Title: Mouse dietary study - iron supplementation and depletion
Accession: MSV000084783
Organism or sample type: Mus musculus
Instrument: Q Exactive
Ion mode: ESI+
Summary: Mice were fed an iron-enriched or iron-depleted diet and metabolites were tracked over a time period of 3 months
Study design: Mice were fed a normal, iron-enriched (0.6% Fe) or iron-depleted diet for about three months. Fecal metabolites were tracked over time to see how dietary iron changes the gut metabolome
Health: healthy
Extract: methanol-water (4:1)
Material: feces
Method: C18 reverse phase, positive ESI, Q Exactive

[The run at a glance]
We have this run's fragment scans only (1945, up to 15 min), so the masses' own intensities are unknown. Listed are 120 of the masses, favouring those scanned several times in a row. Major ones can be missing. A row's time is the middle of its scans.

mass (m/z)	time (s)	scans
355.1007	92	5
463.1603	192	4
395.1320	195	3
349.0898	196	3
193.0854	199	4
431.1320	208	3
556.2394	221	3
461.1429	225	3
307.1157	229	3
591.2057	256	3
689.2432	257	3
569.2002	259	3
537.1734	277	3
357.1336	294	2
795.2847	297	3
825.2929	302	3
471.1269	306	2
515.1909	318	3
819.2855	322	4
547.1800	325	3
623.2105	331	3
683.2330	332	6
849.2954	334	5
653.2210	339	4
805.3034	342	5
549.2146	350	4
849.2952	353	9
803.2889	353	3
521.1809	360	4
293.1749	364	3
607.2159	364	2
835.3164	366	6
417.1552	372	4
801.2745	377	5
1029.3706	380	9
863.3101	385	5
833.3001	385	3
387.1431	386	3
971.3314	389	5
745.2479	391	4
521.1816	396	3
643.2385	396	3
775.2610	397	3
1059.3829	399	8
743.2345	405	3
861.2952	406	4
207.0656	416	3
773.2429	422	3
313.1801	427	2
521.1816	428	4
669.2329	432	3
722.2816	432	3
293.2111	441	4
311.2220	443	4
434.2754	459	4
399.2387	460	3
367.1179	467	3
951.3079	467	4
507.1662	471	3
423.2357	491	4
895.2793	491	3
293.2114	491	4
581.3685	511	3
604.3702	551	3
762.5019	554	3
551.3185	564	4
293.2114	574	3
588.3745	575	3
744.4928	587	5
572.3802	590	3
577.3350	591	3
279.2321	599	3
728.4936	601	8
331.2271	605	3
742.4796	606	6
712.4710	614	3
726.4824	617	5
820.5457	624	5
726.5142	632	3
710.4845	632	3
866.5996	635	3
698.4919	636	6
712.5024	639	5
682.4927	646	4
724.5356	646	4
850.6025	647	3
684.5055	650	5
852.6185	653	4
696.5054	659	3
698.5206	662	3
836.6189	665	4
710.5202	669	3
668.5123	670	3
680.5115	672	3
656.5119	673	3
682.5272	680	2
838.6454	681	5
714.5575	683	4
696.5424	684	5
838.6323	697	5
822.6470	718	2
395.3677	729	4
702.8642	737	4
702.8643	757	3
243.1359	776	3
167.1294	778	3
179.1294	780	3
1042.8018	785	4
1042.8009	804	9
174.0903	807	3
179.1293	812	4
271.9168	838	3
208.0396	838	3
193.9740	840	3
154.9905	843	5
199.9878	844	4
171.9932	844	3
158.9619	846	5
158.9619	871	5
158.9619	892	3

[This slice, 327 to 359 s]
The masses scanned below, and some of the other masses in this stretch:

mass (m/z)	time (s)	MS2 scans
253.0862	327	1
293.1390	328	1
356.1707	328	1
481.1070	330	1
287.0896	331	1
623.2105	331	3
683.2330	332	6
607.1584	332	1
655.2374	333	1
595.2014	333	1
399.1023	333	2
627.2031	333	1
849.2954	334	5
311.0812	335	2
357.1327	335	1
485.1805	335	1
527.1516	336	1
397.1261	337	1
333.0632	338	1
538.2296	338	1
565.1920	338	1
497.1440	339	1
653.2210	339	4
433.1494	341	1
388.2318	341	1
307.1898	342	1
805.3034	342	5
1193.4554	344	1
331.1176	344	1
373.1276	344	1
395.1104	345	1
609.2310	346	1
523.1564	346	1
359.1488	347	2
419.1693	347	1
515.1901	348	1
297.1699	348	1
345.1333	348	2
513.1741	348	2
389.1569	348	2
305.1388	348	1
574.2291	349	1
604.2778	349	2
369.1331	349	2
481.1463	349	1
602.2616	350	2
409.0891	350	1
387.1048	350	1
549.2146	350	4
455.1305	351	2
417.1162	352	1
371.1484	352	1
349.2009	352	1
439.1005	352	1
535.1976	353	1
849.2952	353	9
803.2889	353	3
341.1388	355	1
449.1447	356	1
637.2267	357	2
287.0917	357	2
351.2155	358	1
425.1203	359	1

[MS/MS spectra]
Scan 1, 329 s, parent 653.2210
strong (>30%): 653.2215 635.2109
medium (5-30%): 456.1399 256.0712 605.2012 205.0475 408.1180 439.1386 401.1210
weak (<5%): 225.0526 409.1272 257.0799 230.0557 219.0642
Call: C32H38NaO13+; most likely C32H38O13 as [M+Na]+. No structure assigned.
Possible structures for C32H38O13 [M+Na]+ (probability): COc1cc(C(O)C(CO)Oc2c(OC)cc(C3OCC(C(=O)c4cc(OC)c(O)c(OC)c4)C3CO)cc2OC)ccc1O 18%; COc1cc(C(O)C(CO)Oc2c(OC)cc(C3OCC4C(c5cc(OC)c(O)c(OC)c5)OCC34)c(O)c2OC)ccc1O (in silico) 3%; none of these 79%
Assigned peaks: m/z 653.2215 precursor; m/z 635.2109 C32H36NaO12+ loss of H2O; m/z 605.2012 C31H34NaO11+ loss of CH4O2; m/z 456.1399 C22H25NaO9+•; m/z 439.1386 C22H24NaO8+; m/z 409.1272 C21H22NaO7+; m/z 408.1180 C21H21NaO7+•; m/z 401.1210 C19H22NaO8+; m/z 257.0799 C13H14NaO4+; m/z 256.0712 C13H13NaO4+•; m/z 225.0526 C12H10NaO3+; m/z 205.0475 C9H10NaO4+

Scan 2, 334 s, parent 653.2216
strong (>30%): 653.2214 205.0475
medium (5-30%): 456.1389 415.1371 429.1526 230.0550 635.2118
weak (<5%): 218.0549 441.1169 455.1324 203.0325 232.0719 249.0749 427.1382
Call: C32H38NaO13+; most likely C32H38O13 as [M+Na]+. No structure assigned.
Assigned peaks: m/z 653.2214 precursor; m/z 635.2118 C32H36NaO12+ loss of H2O; m/z 455.1324 C22H24NaO9+ loss of C10H14O4; m/z 441.1169 C21H22NaO9+; m/z 429.1526 C21H26NaO8+; m/z 427.1382 C21H24NaO8+; m/z 415.1371 C20H24NaO8+; m/z 249.0749 C11H14NaO5+; m/z 230.0550 C11H11NaO4+•; m/z 218.0549 C10H11NaO4+•; m/z 205.0475 C9H10NaO4+; m/z 203.0325 C9H8NaO4+

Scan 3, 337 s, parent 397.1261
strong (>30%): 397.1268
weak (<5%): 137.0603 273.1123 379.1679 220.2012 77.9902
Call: C20H22NaO7+; most likely C20H22O7 as [M+Na]+. No structure assigned.
Possible structures for C20H22O7 [M+Na]+ (probability): Nortrachelogenin, COc1cc(CC2COC(=O)C2(O)Cc2ccc(O)c(OC)c2)ccc1O 38%; COc1ccc(CC2COc3c(OC)c(O)c(C)c(OC)c3C2=O)c(O)c1 7%; none of these 55%
Assigned peaks: m/z 397.1268 precursor; m/z 273.1123 C16H17O4+ loss of C4H5NaO3; m/z 137.0603 C8H9O2+

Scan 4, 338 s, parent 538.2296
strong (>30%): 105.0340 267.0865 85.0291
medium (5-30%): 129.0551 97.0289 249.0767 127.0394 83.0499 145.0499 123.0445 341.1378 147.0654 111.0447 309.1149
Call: C26H36NO11+; most likely C26H32O11 as [M+NH4]+. No structure assigned.
Assigned peaks: m/z 267.0865 C13H15O6+; m/z 249.0767 C13H13O5+; m/z 147.0654 C6H11O4+; m/z 145.0499 C6H9O4+; m/z 129.0551 C6H9O3+; m/z 127.0394 C6H7O3+; m/z 123.0445 C7H7O2+; m/z 111.0447 C6H7O2+; m/z 105.0340 C7H5O+; m/z 97.0289 C5H5O2+; m/z 85.0291 C4H5O2+; m/z 83.0499 C5H7O+

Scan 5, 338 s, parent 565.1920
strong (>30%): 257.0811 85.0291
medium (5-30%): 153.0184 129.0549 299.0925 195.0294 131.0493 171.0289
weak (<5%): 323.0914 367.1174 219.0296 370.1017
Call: [M+H]+ of C27H32O13; a weak lead is CC1OC(OCC2OC(Oc3cc(O)c4c(c3)OC(c3ccccc3)CC4=O)C(O)C(O)C2O)C(O)C(O)C1O or something close to it.
Possible structures for C27H32O13 [M+H]+ (probability): CC1OC(OCC2OC(Oc3cc(O)c4c(c3)OC(c3ccccc3)CC4=O)C(O)C(O)C2O)C(O)C(O)C1O 33%; Pinocembrin 7-rhamnosylglucoside, CC1OC(OC2C(Oc3cc(O)c4c(c3)OC(c3ccccc3)CC4=O)OC(CO)C(O)C2O)C(O)C(O)C1O 11%; none of these 56%
Assigned peaks: m/z 323.0914 C19H15O5+; m/z 299.0925 C17H15O5+; m/z 257.0811 C15H13O4+; m/z 195.0294 C9H7O5+; m/z 171.0289 C7H7O5+; m/z 153.0184 C7H5O4+; m/z 131.0493 C9H7O+; m/z 129.0549 C6H9O3+; m/z 85.0291 C4H5O2+

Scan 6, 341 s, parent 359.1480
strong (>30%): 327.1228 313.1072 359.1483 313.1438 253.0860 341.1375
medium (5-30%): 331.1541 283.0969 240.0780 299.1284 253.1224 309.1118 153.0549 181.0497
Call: C20H23O6+; most likely C20H22O6 as [M+H]+. No structure assigned. Likely class: 2-arylbenzofuran flavonoids.
Possible structures for C20H22O6 [M+H]+ (probability): COc1cc(-c2cc3cc(CCCO)cc(OC)c3o2)cc(OC)c1O 49%; none of these 51%
Assigned peaks: m/z 359.1483 precursor; m/z 331.1541 C19H23O5+ loss of CO; m/z 327.1228 C19H19O5+ loss of CH4O; m/z 313.1438 C19H21O4+ loss of CH2O2; m/z 313.1072 C18H17O5+ loss of C2H6O; m/z 299.1284 C18H19O4+ loss of C2H4O2; m/z 283.0969 C17H15O4+ loss of C3H8O2; m/z 253.1224 C17H17O2+ loss of C3H6O4; m/z 253.0860 C16H13O3+ loss of C4H10O3; m/z 240.0780 C15H12O3+•; m/z 181.0497 C9H9O4+ loss of C11H14O2; m/z 153.0549 C8H9O3+

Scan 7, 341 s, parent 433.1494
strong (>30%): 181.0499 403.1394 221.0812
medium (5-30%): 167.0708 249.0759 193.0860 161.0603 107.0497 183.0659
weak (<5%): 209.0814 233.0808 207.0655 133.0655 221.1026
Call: C22H25O9+; most likely C22H24O9 as [M+H]+. No structure assigned.
Possible structures for C22H24O9 [M+H]+ (probability): C=C(C(=O)c1cc(OC)c(O)c(OC)c1)C(CO)C(=O)c1cc(OC)c(O)c(OC)c1 18%; COc1cc(C2OC(=O)C3C(c4cc(OC)c(O)c(OC)c4)OCC23)cc(OC)c1O (in silico) 9%; none of these 73%
Assigned peaks: m/z 403.1394 C21H23O8+ loss of CH2O; m/z 249.0759 C13H13O5+ loss of C9H12O4; m/z 221.0812 C12H13O4+; m/z 193.0860 C11H13O3+; m/z 183.0659 C9H11O4+; m/z 181.0499 C9H9O4+; m/z 167.0708 C9H11O3+; m/z 161.0603 C10H9O2+; m/z 107.0497 C7H7O+

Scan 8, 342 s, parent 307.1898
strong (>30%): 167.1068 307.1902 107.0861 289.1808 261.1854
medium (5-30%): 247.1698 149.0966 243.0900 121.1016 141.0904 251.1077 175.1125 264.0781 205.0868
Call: Tentative composition C18H27O4+.
Assigned peaks: m/z 307.1902 precursor; m/z 289.1808 C18H25O3+ loss of H2O; m/z 261.1854 C17H25O2+ loss of CH2O2; m/z 247.1698 C16H23O2+ loss of C2H4O2; m/z 205.0868 C12H13O3+ loss of C6H14O; m/z 175.1125 C12H15O+ loss of C6H12O3; m/z 167.1068 C10H15O2+ loss of C8H12O2; m/z 149.0966 C10H13O+ loss of C8H14O3; m/z 121.1016 C9H13+ loss of C9H14O4; m/z 107.0861 C8H11+

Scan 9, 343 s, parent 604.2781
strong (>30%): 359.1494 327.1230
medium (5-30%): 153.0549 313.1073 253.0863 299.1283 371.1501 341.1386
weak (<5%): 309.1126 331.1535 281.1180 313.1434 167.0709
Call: Tentative composition C31H42NO11+. This ion alone may not settle the call.
Assigned peaks: m/z 371.1501 C21H23O6+; m/z 359.1494 C20H23O6+; m/z 341.1386 C20H21O5+; m/z 327.1230 C19H19O5+; m/z 313.1073 C18H17O5+; m/z 309.1126 C19H17O4+; m/z 299.1283 C18H19O4+; m/z 281.1180 C18H17O3+; m/z 253.0863 C16H13O3+; m/z 153.0549 C8H9O3+

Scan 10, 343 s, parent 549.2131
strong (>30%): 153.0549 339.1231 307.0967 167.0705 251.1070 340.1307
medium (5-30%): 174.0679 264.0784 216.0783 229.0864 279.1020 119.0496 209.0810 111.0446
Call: Tentative composition C31H33O9+.
Assigned peaks: m/z 340.1307 C20H20O5+•; m/z 339.1231 C20H19O5+; m/z 307.0967 C19H15O4+; m/z 279.1020 C18H15O3+; m/z 264.0784 C17H12O3+•; m/z 251.1070 C17H15O2+; m/z 229.0864 C14H13O3+; m/z 216.0783 C13H12O3+•; m/z 209.0810 C11H13O4+; m/z 174.0679 C11H10O2+•; m/z 167.0705 C9H11O3+; m/z 153.0549 C8H9O3+; m/z 119.0496 C8H7O+; m/z 111.0446 C6H7O2+

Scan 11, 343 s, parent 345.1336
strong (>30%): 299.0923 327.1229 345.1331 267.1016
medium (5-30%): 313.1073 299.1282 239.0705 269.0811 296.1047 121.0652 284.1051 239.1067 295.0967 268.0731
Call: C19H21O6+; most likely C19H20O6 as [M+H]+. No structure assigned.
Assigned peaks: m/z 345.1331 precursor; m/z 327.1229 C19H19O5+ loss of H2O; m/z 313.1073 C18H17O5+ loss of CH4O; m/z 299.1282 C18H19O4+ loss of CH2O2; m/z 299.0923 C17H15O5+ loss of C2H6O; m/z 296.1047 C18H16O4+•; m/z 295.0967 C18H15O4+; m/z 284.1051 C17H16O4+•; m/z 269.0811 C16H13O4+ loss of C3H8O2; m/z 268.0731 C16H12O4+•; m/z 267.1016 C17H15O3+ loss of C2H6O3; m/z 239.1067 C16H15O2+ loss of C3H6O4; m/z 239.0705 C15H11O3+ loss of C4H10O3; m/z 121.0652 C8H9O+

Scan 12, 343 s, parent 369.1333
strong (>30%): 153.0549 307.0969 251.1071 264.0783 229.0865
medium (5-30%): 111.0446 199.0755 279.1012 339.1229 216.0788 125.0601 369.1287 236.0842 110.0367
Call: C21H21O6+; most likely C21H20O6 as [M+H]+. No structure assigned.
Assigned peaks: m/z 339.1229 C20H19O5+ loss of CH2O; m/z 307.0969 C19H15O4+ loss of C2H6O2; m/z 264.0783 C17H12O3+•; m/z 251.1071 C17H15O2+ loss of C4H6O4; m/z 236.0842 C16H12O2+•; m/z 229.0865 C14H13O3+ loss of C7H8O3; m/z 216.0788 C13H12O3+•; m/z 199.0755 C13H11O2+ loss of C8H10O4; m/z 153.0549 C8H9O3+; m/z 125.0601 C7H9O2+; m/z 111.0446 C6H7O2+; m/z 110.0367 C6H6O2+•

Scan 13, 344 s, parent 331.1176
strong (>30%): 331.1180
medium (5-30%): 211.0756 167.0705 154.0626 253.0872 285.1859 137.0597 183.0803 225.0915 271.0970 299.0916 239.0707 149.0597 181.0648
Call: C18H19O6+; most likely C18H18O6 as [M+H]+. No structure assigned.
Possible structures for C18H18O6 [M+H]+ (probability): COc1cc(C(C=O)=Cc2cc(OC)c(O)c(OC)c2)ccc1O (in silico) 14%; COc1cc(C=C(C=O)c2cc(OC)c(O)c(OC)c2)ccc1O (in silico) 3%; COc1cc(C=O)cc(C=Cc2cc(OC)c(O)c(OC)c2)c1O (in silico) 3%; none of these 80%
Assigned peaks: m/z 331.1180 precursor; m/z 299.0916 C17H15O5+ loss of CH4O; m/z 271.0970 C16H15O4+ loss of C2H4O2; m/z 253.0872 C16H13O3+ loss of C2H6O3; m/z 239.0707 C15H11O3+ loss of C3H8O3; m/z 225.0915 C15H13O2+ loss of C3H6O4; m/z 211.0756 C14H11O2+ loss of C4H8O4; m/z 183.0803 C13H11O+ loss of C5H8O5; m/z 181.0648 C13H9O+ loss of C5H10O5; m/z 167.0705 C9H11O3+ loss of C9H8O3; m/z 154.0626 C8H10O3+•; m/z 149.0597 C9H9O2+ loss of C9H10O4; m/z 137.0597 C8H9O2+ loss of C10H10O4

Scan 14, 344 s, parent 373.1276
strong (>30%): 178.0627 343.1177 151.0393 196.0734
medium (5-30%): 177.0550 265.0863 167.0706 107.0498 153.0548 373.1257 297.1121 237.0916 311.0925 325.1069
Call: C20H21O7+; most likely C20H20O7 as [M+H]+. No structure assigned.
Possible structures for C20H20O7 [M+H]+ (probability): COc1cc(C(=O)C(CO)Oc2ccc(C=CC=O)cc2OC)ccc1O (in silico) 18%; none of these 82%
Assigned peaks: m/z 373.1257 precursor; m/z 343.1177 C19H19O6+ loss of CH2O; m/z 311.0925 C18H15O5+ loss of C2H6O2; m/z 265.0863 C17H13O3+ loss of C3H8O4; m/z 237.0916 C16H13O2+ loss of C4H8O5; m/z 196.0734 C10H12O4+•; m/z 178.0627 C10H10O3+•; m/z 177.0550 C10H9O3+ loss of C10H12O4; m/z 167.0706 C9H11O3+; m/z 153.0548 C8H9O3+; m/z 151.0393 C8H7O3+; m/z 107.0498 C7H7O+

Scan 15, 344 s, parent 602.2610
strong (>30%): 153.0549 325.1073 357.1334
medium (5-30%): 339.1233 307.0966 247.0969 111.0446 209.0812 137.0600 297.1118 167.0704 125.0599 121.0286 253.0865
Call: C31H40NO11+; most likely C31H36O11 as [M+NH4]+. No structure assigned.
Possible structures for C31H36O11 [M+NH4]+ (probability): buddlenol B, COc1cc(C(O)C(CO)Oc2c(OC)cc(C3Oc4c(OC)cc(C=CCO)cc4C3CO)cc2OC)ccc1O 19%; COC1=CC2(C=C(OC)C1=O)C(CO)C(c1ccc(O)c(OC)c1)OC2C(CO)Oc1ccc(C=CCO)cc1OC 4%; Hedyotol C, COc1cc(C(O)C(CO)Oc2c(OC)cc(C3OCC4C(c5ccc(O)c(OC)c5)OCC34)cc2OC)ccc1O 4%; none of these 73%
Assigned peaks: m/z 357.1334 C20H21O6+; m/z 339.1233 C20H19O5+; m/z 325.1073 C19H17O5+; m/z 307.0966 C19H15O4+; m/z 253.0865 C16H13O3+; m/z 247.0969 C14H15O4+; m/z 209.0812 C11H13O4+; m/z 167.0704 C9H11O3+; m/z 153.0549 C8H9O3+; m/z 137.0600 C8H9O2+; m/z 125.0599 C7H9O2+; m/z 121.0286 C7H5O2+; m/z 111.0446 C6H7O2+

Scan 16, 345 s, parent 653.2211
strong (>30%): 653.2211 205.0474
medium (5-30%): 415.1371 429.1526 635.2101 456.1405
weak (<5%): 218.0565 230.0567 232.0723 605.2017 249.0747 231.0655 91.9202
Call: C32H38NaO13+; most likely C32H38O13 as [M+Na]+. No structure assigned.
Assigned peaks: m/z 653.2211 precursor; m/z 635.2101 C32H36NaO12+ loss of H2O; m/z 605.2017 C31H34NaO11+ loss of CH4O2; m/z 456.1405 C22H25NaO9+•; m/z 429.1526 C21H26NaO8+; m/z 415.1371 C20H24NaO8+; m/z 249.0747 C11H14NaO5+; m/z 205.0474 C9H10NaO4+

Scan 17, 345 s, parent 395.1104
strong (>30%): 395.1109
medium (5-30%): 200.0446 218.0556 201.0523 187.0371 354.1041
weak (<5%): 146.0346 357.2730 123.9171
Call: Elutes with scan 14, and the two masses fit one molecule, C20H20O7, as [M+H]+ there and [M+Na]+ here. That would make the ion C20H20NaO7+.
Assigned peaks: m/z 395.1109 precursor; m/z 218.0556 C10H11NaO4+•; m/z 201.0523 C10H10NaO3+ loss of C10H10O4; m/z 200.0446 C10H9NaO3+•; m/z 187.0371 C9H8NaO3+; m/z 146.0346 C7H7NaO2+•

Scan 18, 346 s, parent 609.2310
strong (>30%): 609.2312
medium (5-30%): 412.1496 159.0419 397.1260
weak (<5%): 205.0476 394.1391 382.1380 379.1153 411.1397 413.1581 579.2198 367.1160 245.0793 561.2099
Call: [M+Na]+ of C31H38O11; a weak lead is COc1cc(CC2COC(c3cc(OC)c(OC(CO)C(O)c4ccc(O)c(OC)c4)c(OC)c3)C2CO)ccc1O or something close to it.
Possible structures for C31H38O11 [M+Na]+ (probability): COc1cc(CC2COC(c3cc(OC)c(OC(CO)C(O)c4ccc(O)c(OC)c4)c(OC)c3)C2CO)ccc1O 25%; COc1cc(C(O)C(CO)Oc2c(OC)cc(C3Oc4c(OC)cc(CCCO)cc4C3CO)cc2OC)ccc1O 24%; none of these 51%
Assigned peaks: m/z 609.2312 precursor; m/z 413.1581 C21H26NaO7+ loss of C10H12O4; m/z 412.1496 C21H25NaO7+•; m/z 397.1260 C20H22NaO7+; m/z 379.1153 C20H20NaO6+; m/z 367.1160 C19H20NaO6+; m/z 205.0476 C9H10NaO4+; m/z 159.0419 C8H8NaO2+

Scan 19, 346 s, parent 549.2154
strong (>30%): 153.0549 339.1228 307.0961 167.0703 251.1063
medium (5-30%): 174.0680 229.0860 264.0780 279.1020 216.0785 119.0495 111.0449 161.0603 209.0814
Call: Elutes with scan 15, and the two masses fit one molecule, C31H36O11, as [M+NH4]+ there and [M+H-2H2O]+ here. That would make the ion C31H33O9+.
Assigned peaks: m/z 339.1228 C20H19O5+; m/z 279.1020 C18H15O3+; m/z 264.0780 C17H12O3+•; m/z 229.0860 C14H13O3+; m/z 216.0785 C13H12O3+•; m/z 209.0814 C11H13O4+; m/z 174.0680 C11H10O2+•; m/z 167.0703 C9H11O3+; m/z 161.0603 C10H9O2+; m/z 153.0549 C8H9O3+; m/z 119.0495 C8H7O+; m/z 111.0449 C6H7O2+

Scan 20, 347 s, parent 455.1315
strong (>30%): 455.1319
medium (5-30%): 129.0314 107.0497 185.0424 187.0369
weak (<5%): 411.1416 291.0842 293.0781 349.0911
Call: C22H24NaO9+; most likely C22H24O9 as [M+Na]+. No structure assigned.
Possible structures for C22H24O9 [M+Na]+ (probability): Populoside b, O=C(C=Cc1ccc(O)cc1)OCc1ccccc1OC1OC(CO)C(O)C(O)C1O 38%; none of these 62%
Assigned peaks: m/z 455.1319 precursor; m/z 411.1416 C21H24NaO7+ loss of CO2; m/z 349.0911 C15H18NaO8+ loss of C7H6O; m/z 291.0842 C13H16NaO6+ loss of C9H8O3; m/z 187.0369 C9H8NaO3+; m/z 185.0424 C6H10NaO5+; m/z 129.0314 C7H6NaO+; m/z 107.0497 C7H7O+

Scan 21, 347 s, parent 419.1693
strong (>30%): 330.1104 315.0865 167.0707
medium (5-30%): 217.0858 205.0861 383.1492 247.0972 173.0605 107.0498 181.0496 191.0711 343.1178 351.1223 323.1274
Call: [M+H]+ of C22H26O8; best candidate, uncertain: syringaresinol, COc1cc(C2OCC3C(c4cc(OC)c(O)c(OC)c4)OCC23)cc(OC)c1O.
Possible structures for C22H26O8 [M+H]+ (probability): syringaresinol, COc1cc(C2OCC3C(c4cc(OC)c(O)c(OC)c4)OCC23)cc(OC)c1O 66%; none of these 34%
Assigned peaks: m/z 383.1492 C22H23O6+ loss of 2 H2O; m/z 343.1178 C19H19O6+ loss of C3H8O2; m/z 330.1104 C18H18O6+•; m/z 315.0865 C17H15O6+ loss of C5H12O2; m/z 247.0972 C14H15O4+ loss of C8H12O4; m/z 217.0858 C13H13O3+; m/z 205.0861 C12H13O3+; m/z 191.0711 C11H11O3+; m/z 181.0496 C9H9O4+; m/z 173.0605 C11H9O2+; m/z 167.0707 C9H11O3+; m/z 107.0498 C7H7O+

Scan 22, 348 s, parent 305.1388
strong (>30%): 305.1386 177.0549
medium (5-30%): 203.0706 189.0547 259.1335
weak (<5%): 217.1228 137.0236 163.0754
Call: The ion is C17H21O5+. Likely class: Prenol lipids.
Assigned peaks: m/z 305.1386 precursor; m/z 259.1335 C16H19O3+ loss of CH2O2; m/z 217.1228 C14H17O2+ loss of C3H4O3; m/z 203.0706 C12H11O3+ loss of C5H10O2; m/z 189.0547 C11H9O3+ loss of C6H12O2; m/z 177.0549 C10H9O3+ loss of C7H12O2; m/z 137.0236 C7H5O3+ loss of C10H16O2

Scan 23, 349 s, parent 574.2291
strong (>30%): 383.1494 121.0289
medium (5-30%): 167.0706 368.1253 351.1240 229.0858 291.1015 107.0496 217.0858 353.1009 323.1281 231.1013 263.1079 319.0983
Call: C29H36NO11+; most likely C29H32O11 as [M+NH4]+. No structure assigned.
Possible structures for C29H32O11 [M+NH4]+ (probability): SP(8-8)S, COc1cc(C(O)C2COC(c3cc(OC)c(O)c(OC)c3)C2COC(=O)c2ccc(O)cc2)cc(OC)c1O 25%; none of these 75%
Assigned peaks: m/z 383.1494 C22H23O6+ loss of C7H13NO5; m/z 351.1240 C21H19O5+; m/z 323.1281 C20H19O4+; m/z 319.0983 C20H15O4+; m/z 263.1079 C18H15O2+; m/z 229.0858 C14H13O3+; m/z 217.0858 C13H13O3+; m/z 167.0706 C9H11O3+; m/z 121.0289 C7H5O2+; m/z 107.0496 C7H7O+

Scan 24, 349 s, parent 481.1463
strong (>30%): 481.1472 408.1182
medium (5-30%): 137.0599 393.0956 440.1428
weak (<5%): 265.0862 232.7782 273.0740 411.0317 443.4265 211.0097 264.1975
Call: Tentative formulas, best first: C21H25N2O11+ 0.53; C22H29N2O6S2+ 0.26. If right, neutral C21H24N2O11, [M+H]+. If C21H25N2O11+: fragment formulas: 393.0956 C17H17N2O9+, 265.0862 C17H13O3+, 211.0097 C5H7O9+, 137.0599 C8H9O2+.

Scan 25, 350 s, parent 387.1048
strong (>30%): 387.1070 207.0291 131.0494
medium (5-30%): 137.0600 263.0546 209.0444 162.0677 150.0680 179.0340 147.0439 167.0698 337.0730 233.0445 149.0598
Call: Unassigned.

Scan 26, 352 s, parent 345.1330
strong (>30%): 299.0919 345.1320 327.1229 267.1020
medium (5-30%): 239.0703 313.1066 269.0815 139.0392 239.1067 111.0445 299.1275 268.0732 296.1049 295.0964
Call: Precursor loses H2O to 327.1229, CH4O to 313.1066, CH2O2 to 299.1275, C2H6O to 299.0919. Fragments with one fitting formula: 139.0392 C7H7O3+, 111.0445 C6H7O2+. Tentative formulas, best first: C14H22ClN4O4+ 0.18.

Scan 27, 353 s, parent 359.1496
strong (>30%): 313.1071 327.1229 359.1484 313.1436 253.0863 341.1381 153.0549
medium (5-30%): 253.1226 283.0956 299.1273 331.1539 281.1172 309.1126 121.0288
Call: C20H23O6+; most likely C20H22O6 as [M+H]+. No structure assigned. Likely class: 2-arylbenzofuran flavonoids.
Possible structures for C20H22O6 [M+H]+ (probability): COc1cc(-c2cc3cc(CCCO)cc(OC)c3o2)cc(OC)c1O 49%; none of these 51%
Assigned peaks: m/z 359.1484 precursor; m/z 327.1229 C19H19O5+ loss of CH4O; m/z 313.1436 C19H21O4+ loss of CH2O2; m/z 309.1126 C19H17O4+; m/z 253.1226 C17H17O2+ loss of C3H6O4; m/z 253.0863 C16H13O3+ loss of C4H10O3; m/z 153.0549 C8H9O3+; m/z 121.0288 C7H5O2+

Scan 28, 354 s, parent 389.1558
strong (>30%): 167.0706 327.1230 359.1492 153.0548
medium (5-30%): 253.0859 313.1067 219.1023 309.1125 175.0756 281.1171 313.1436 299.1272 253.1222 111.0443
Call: Fragments with one fitting formula: 153.0548 C8H9O3+, 111.0443 C6H7O2+.

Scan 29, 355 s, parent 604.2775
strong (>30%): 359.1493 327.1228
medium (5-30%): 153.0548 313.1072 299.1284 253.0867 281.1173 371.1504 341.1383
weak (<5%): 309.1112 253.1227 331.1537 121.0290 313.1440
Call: Elutes with scan 18, and the two masses fit one molecule, C31H38O11, as [M+Na]+ there and [M+NH4]+ here. From this scan alone: Fragments with one fitting formula: 153.0548 C8H9O3+.

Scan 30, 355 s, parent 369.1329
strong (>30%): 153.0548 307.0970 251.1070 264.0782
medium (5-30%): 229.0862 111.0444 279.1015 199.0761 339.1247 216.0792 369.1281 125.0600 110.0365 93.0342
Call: Reads as calcium adduct ion (CaC15H25N2O6+).

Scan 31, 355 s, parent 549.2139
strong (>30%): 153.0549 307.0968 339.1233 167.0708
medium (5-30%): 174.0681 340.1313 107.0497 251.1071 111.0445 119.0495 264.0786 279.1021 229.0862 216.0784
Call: Elutes with scan 15, and together they fit one molecule, C31H36O11, as [M+NH4]+ there and [M+H-2H2O]+ here. That would make the ion C31H33O9+.
Assigned peaks: m/z 340.1313 C20H20O5+•; m/z 339.1233 C20H19O5+; m/z 307.0968 C19H15O4+; m/z 279.1021 C18H15O3+; m/z 264.0786 C17H12O3+•; m/z 251.1071 C17H15O2+; m/z 229.0862 C14H13O3+; m/z 216.0784 C13H12O3+•; m/z 174.0681 C11H10O2+•; m/z 167.0708 C9H11O3+; m/z 153.0549 C8H9O3+; m/z 119.0495 C8H7O+; m/z 111.0445 C6H7O2+; m/z 107.0497 C7H7O+

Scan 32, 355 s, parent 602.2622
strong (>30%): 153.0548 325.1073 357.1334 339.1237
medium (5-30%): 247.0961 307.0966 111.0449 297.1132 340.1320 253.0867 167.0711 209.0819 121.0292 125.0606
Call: C31H40NO11+; most likely C31H36O11 as [M+NH4]+. No structure assigned.
Possible structures for C31H36O11 [M+NH4]+ (probability): buddlenol B, COc1cc(C(O)C(CO)Oc2c(OC)cc(C3Oc4c(OC)cc(C=CCO)cc4C3CO)cc2OC)ccc1O 19%; COC1=CC2(C=C(OC)C1=O)C(CO)C(c1ccc(O)c(OC)c1)OC2C(CO)Oc1ccc(C=CCO)cc1OC 4%; Hedyotol C, COc1cc(C(O)C(CO)Oc2c(OC)cc(C3OCC4C(c5ccc(O)c(OC)c5)OCC34)cc2OC)ccc1O 4%; none of these 73%
Assigned peaks: m/z 357.1334 C20H21O6+; m/z 339.1237 C20H19O5+; m/z 325.1073 C19H17O5+; m/z 307.0966 C19H15O4+; m/z 297.1132 C18H17O4+; m/z 253.0867 C16H13O3+; m/z 209.0819 C11H13O4+; m/z 167.0711 C9H11O3+; m/z 153.0548 C8H9O3+; m/z 125.0606 C7H9O2+; m/z 121.0292 C7H5O2+; m/z 111.0449 C6H7O2+

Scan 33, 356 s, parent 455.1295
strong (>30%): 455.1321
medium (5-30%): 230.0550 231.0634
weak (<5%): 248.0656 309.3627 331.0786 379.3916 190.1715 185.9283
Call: C22H24NaO9+; most likely C22H24O9 as [M+Na]+. No structure assigned.
Possible structures for C22H24O9 [M+Na]+ (probability): COc1cc(C(=O)C(CO)Oc2c(OC)cc(C=CC=O)cc2OC)cc(OC)c1O (in silico) 15%; COC(=O)C=Cc1ccc(OC(CO)C(=O)c2cc(OC)c(O)c(OC)c2)c(OC)c1 (in silico) 7%; none of these 78%
Assigned peaks: m/z 455.1321 precursor; m/z 248.0656 C11H13NaO5+•; m/z 231.0634 C11H12NaO4+; m/z 230.0550 C11H11NaO4+•

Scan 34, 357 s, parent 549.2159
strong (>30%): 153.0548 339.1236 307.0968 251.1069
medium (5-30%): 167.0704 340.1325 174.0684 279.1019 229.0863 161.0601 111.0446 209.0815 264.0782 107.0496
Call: This mass peaks at the same time as that of scan 15, and together they fit one molecule, C31H36O11, as [M+NH4]+ there and [M+H-2H2O]+ here. From this scan alone: Fragments with one fitting formula: 153.0548 C8H9O3+, 111.0446 C6H7O2+, 107.0496 C7H7O+. Tentative formulas, best first: C28H37O9S+ 0.20.

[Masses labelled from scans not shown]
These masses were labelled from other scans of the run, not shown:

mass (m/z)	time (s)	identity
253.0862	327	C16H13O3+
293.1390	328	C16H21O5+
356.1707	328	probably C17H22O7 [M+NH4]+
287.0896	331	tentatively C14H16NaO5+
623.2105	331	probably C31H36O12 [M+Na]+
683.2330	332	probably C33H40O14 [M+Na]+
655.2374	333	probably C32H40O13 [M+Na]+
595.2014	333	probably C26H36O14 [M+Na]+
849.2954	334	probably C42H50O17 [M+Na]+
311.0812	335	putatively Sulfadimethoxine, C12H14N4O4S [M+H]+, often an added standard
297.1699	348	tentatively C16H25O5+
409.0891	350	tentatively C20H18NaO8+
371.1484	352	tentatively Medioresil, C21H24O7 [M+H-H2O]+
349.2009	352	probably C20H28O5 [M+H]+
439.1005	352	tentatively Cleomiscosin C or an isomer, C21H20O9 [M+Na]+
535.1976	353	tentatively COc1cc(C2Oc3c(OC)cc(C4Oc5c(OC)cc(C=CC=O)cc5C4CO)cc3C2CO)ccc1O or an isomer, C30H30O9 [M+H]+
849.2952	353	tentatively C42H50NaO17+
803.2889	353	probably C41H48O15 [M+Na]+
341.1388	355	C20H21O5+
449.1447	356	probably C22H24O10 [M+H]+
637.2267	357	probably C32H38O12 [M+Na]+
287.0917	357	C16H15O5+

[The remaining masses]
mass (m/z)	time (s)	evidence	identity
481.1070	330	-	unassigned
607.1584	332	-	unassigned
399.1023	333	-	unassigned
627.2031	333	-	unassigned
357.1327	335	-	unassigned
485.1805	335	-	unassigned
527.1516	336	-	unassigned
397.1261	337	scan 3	probably C20H22O7 [M+Na]+
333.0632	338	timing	probably [M+Na]+ of the molecule that gives 311.0812 (putatively Sulfadimethoxine), often an added standard
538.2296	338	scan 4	probably C26H32O11 [M+NH4]+
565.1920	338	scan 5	tentatively CC1OC(OCC2OC(Oc3cc(O)c4c(c3)OC(c3ccccc3)CC4=O)C(O)C(O)C2O)C(O)C(O)C1O or an isomer, C27H32O13 [M+H]+
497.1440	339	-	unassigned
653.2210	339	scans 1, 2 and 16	probably C32H38O13 [M+Na]+
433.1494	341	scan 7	probably C22H24O9 [M+H]+
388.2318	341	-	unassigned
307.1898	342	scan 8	tentatively C18H27O4+
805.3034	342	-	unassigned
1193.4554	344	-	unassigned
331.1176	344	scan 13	probably C18H18O6 [M+H]+
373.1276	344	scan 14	probably C20H20O7 [M+H]+
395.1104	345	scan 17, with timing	probably [M+Na]+ of the molecule that gives 373.1276 (C20H20O7)
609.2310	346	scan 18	tentatively COc1cc(CC2COC(c3cc(OC)c(OC(CO)C(O)c4ccc(O)c(OC)c4)c(OC)c3)C2CO)ccc1O or an isomer, C31H38O11 [M+Na]+
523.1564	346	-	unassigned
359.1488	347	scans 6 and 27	probably C20H22O6 [M+H]+
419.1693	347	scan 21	tentatively syringaresinol, C22H26O8 [M+H]+
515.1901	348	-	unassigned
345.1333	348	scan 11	probably C19H20O6 [M+H]+
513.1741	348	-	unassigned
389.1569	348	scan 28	unassigned
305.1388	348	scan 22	C17H21O5+
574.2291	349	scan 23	probably C29H32O11 [M+NH4]+
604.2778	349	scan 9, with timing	probably [M+NH4]+ of the molecule that gives 609.2310 (C31H38O11)
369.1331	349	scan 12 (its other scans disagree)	probably C21H20O6 [M+H]+
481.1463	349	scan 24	unassigned
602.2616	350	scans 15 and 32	probably C31H36O11 [M+NH4]+
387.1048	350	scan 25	unassigned
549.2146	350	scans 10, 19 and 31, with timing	probably [M+H-2H2O]+ of the molecule that gives 602.2616 (C31H36O11)
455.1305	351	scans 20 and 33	probably C22H24O9 [M+Na]+
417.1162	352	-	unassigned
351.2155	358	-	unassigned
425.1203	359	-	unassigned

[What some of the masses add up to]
- At 335 s, 2 masses probably come from one molecule, putatively Sulfadimethoxine (C12H14N4O4S), often an added standard: 311.0812 [M+H]+ and 333.0632 [M+Na]+.
- At 344 s, 2 masses probably come from one molecule, C20H20O7: 373.1276 [M+H]+ and 395.1104 [M+Na]+.
- At 346 s, 2 masses probably come from one molecule, tentatively COc1cc(CC2COC(c3cc(OC)c(OC(CO)C(O)c4ccc(O)c(OC)c4)c(OC)c3)C2CO)ccc1O or an isomer (C31H38O11): 609.2310 [M+Na]+ and 604.2778 [M+NH4]+.
- At 350 s, 2 masses probably come from one molecule, C31H36O11: 602.2616 [M+NH4]+ and 549.2146 [M+H-2H2O]+.